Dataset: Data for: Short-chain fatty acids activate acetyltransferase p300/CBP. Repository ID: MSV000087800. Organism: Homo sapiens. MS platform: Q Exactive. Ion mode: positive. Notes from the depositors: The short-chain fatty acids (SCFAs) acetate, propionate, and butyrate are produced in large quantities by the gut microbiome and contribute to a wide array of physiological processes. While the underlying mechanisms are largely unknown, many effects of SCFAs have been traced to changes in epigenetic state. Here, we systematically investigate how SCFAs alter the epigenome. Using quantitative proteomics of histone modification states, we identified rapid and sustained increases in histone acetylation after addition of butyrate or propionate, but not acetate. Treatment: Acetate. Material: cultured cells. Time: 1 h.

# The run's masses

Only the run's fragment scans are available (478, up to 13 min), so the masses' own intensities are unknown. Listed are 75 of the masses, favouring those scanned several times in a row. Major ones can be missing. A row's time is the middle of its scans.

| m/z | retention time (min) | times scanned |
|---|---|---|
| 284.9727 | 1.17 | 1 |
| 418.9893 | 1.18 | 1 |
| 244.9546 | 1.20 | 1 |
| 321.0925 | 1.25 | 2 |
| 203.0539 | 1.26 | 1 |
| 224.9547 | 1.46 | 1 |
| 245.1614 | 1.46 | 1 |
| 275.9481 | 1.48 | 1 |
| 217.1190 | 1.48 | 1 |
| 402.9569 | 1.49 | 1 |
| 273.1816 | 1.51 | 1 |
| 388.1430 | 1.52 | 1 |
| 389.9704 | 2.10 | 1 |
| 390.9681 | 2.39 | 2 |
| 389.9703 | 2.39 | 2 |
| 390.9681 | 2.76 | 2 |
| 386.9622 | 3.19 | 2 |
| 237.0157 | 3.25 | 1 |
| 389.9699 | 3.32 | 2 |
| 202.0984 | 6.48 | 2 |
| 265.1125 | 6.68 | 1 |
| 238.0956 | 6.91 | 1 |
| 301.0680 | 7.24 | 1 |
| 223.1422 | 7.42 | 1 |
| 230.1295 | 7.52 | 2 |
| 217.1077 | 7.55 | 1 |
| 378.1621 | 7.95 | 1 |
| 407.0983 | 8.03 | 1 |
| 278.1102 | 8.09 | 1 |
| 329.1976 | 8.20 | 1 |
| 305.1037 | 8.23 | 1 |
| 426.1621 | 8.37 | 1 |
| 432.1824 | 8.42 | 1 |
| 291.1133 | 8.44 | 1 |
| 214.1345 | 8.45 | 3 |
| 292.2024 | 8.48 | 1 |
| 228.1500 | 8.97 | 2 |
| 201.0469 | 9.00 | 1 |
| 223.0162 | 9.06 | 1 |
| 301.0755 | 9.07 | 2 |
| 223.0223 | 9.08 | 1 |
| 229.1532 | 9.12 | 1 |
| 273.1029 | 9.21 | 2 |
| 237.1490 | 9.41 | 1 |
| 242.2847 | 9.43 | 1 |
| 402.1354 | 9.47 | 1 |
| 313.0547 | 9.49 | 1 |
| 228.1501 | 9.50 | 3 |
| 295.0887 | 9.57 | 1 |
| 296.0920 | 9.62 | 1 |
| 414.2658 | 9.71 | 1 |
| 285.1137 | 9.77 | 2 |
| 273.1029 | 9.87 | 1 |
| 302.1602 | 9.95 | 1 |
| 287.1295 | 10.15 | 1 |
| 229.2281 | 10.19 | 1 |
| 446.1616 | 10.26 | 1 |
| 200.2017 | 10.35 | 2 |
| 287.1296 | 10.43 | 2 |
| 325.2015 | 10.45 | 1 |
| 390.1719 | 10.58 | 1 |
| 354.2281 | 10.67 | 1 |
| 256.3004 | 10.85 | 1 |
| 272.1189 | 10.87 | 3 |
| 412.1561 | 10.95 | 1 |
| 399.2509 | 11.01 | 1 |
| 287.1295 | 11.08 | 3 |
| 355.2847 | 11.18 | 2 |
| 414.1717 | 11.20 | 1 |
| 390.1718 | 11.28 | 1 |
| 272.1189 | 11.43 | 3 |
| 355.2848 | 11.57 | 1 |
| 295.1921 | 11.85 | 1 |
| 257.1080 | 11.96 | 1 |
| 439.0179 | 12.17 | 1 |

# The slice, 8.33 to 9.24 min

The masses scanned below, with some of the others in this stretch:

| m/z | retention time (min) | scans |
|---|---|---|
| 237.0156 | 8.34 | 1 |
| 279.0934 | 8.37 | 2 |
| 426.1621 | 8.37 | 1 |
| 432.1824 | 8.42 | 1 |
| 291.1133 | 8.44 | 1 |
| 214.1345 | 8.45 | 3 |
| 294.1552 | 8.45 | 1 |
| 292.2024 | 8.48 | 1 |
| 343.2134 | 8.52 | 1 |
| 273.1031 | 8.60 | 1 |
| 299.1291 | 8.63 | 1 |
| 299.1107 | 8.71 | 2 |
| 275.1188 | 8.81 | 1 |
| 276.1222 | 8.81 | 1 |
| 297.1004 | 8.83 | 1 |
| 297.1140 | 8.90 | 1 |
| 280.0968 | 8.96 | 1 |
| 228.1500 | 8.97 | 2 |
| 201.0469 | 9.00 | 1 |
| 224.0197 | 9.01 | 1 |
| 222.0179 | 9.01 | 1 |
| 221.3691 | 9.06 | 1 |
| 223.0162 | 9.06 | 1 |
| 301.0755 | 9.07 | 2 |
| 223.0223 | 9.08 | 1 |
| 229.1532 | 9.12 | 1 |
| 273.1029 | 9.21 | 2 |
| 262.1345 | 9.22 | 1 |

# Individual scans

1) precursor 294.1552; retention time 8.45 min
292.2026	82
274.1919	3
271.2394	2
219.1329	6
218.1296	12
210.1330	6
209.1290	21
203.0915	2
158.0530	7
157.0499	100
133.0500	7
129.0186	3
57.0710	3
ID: Likely Triethyl citrate, CCOC(=O)CC(O)(CC(=O)OCC)C(=O)OCC (C12H20O7, [M+NH4]+).

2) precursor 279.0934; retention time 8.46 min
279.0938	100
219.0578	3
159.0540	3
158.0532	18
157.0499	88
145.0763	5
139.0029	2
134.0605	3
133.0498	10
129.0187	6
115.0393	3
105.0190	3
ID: Best ion formula, uncertain: C18H16OP+. Some main peaks are unassigned, so the spectrum may be mixed.

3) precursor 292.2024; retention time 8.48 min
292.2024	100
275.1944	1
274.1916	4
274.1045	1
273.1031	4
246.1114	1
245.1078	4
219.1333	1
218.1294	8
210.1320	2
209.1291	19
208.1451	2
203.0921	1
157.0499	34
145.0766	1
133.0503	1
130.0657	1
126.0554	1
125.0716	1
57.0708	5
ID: Likely formula C16H25N3O2 ([M+H]+, ion C16H26N3O2+).

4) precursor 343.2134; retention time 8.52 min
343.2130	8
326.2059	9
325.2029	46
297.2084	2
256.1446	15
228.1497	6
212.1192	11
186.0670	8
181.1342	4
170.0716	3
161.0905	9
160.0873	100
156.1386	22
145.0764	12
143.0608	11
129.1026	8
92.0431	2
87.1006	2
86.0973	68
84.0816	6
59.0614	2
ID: Mass differences fit H2O to 325.2029. Low-mass fragments fit 160.0873 C9H10N3+, 156.1386 C9H18NO+, 145.0764 C9H9N2+, 143.0608 C9H7N2+, 129.1026 C6H13N2O+. No confident formula. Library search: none.

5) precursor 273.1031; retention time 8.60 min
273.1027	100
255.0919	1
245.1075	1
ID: Likely formula C18H12N2O ([M+H]+, ion C18H13N2O+). Confidence 0.87.
Possible structures for C18H12N2O [M+H]+ (probability): 5,7-dihydroindolo[2,3-b]carbazol-6-ol, Oc1c2[nH]c3ccccc3c2cc2c1[nH]c1ccccc12, p=0.24; 11,12-dihydroindolo[2,3-a]carbazol-5-ol, Oc1cc2c3ccccc3[nH]c2c2[nH]c3ccccc3c12, p=0.22; O=C1C2=C3Nc4ccccc4C3C=CN2c2ccccc21, p=0.14; 3-(quinolin-8-ylmethylidene)-1H-indol-2-one, O=C1Nc2ccccc2C1=Cc1cccc2cccnc12, p=0.05; none of these, p=0.35
Assigned peaks: 245.1075: C17H13N2+; 255.0919: C18H11N2+; 273.1027: C18H13N2O+ (precursor)

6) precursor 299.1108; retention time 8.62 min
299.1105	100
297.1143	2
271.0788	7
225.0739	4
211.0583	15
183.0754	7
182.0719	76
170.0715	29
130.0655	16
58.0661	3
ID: Ion formula C12H20NaO7+; adduct and structure open.

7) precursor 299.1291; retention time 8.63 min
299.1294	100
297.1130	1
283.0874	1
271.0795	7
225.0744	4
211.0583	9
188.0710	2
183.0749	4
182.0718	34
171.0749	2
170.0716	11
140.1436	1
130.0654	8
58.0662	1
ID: Best ion formula, uncertain: C19H15N4+. Confidence 0.58.
Assigned peaks: 130.0654: C9H8N+; 170.0716: C10H8N3+; 182.0718: C11H8N3+; 299.1294: C19H15N4+ (precursor)

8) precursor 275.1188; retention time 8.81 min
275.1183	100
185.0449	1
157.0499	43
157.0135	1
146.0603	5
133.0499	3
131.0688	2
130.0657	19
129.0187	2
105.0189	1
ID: Low-mass fragments fit 130.0657 C9H8N+. Commonly read as 130.0657 (indole methylene), though other structures fit. No confident formula. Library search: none.

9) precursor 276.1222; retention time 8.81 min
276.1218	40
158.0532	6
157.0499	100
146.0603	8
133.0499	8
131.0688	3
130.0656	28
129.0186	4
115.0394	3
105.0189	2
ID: Best ion formula, uncertain: C13H19NNaO4+. Confidence 0.63.
Assigned peaks: 129.0186: C5H5O4+; 130.0656: C9H8N+; 133.0499: C5H9O4+; 146.0603: C9H8NO+; 276.1218: C13H19NNaO4+ (precursor)

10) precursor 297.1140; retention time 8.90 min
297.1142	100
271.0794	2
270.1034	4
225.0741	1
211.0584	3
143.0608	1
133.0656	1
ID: Mass differences fit HCN to 270.1034. Low-mass fragments fit 143.0608 C9H7N2+. No confident formula. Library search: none.

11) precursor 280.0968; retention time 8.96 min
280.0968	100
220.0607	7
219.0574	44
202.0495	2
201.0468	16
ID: Best ion formula, uncertain: C18H16OP+. What was isolated is the M+1 isotope of that ion.

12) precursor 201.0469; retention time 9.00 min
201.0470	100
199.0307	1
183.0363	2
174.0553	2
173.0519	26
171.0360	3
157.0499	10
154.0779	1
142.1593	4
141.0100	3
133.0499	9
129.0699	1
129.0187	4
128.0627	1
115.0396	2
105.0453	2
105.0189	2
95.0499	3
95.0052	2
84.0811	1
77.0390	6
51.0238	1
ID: Best ion formula, uncertain: C12H10OP+. A better scan would help confirm this.

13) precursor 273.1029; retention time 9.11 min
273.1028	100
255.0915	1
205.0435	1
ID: Ion formula C18H13N2O+; adduct and structure open. A better scan would help confirm this.

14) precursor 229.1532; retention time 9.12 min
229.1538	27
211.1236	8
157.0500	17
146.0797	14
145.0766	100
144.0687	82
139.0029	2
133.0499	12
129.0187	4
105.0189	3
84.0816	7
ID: Likely formula C14H17N3 ([M+H]+, ion C14H18N3+). What was isolated is the M+1 isotope of that ion. Confidence 0.76.

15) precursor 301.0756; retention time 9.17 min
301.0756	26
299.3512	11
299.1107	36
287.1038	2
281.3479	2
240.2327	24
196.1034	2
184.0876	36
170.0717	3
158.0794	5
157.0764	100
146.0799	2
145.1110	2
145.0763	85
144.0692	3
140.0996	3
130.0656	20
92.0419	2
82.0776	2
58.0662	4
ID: Best ion formula, uncertain: C18H15NaOP+. This ion alone may not settle the call.

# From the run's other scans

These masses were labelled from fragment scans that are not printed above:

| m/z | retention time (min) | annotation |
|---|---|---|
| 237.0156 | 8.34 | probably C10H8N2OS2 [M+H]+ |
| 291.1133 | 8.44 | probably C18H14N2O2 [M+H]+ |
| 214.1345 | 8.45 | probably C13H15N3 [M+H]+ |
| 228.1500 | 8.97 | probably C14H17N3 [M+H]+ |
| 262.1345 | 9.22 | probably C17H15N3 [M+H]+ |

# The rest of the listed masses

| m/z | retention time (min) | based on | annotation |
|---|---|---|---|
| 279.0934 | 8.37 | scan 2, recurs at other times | tentatively C18H16OP+ (the spectrum may be mixed) (perhaps background, or a peak's tail) |
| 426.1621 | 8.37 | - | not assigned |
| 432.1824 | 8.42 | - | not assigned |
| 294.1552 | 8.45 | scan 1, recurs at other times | likely Triethyl citrate, C12H20O7 [M+NH4]+, usually a lab contaminant (perhaps background, or a peak's tail) |
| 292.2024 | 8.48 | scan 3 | probably C16H25N3O2 [M+H]+ |
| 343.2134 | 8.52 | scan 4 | not assigned |
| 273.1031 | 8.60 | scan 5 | probably C18H12N2O [M+H]+ |
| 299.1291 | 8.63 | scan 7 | tentatively C19H15N4+ |
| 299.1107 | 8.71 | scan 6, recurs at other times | probably C12H20NaO7+ (perhaps background, or a peak's tail) |
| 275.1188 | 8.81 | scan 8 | not assigned |
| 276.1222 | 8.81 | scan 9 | tentatively C13H19NNaO4+ |
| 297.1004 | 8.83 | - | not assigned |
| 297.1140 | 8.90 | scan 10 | not assigned |
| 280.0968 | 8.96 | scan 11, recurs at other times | perhaps an isotope peak of C18H16OP+ (perhaps background, or a peak's tail) |
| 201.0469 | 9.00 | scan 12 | tentatively C12H10OP+ |
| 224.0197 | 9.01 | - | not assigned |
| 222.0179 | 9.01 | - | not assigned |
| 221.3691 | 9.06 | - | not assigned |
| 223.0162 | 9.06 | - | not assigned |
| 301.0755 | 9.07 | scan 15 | tentatively C18H15NaOP+ |
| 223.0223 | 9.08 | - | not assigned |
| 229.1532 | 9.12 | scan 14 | perhaps an isotope peak of C14H18N3+ |
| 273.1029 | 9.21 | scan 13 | probably C18H13N2O+ |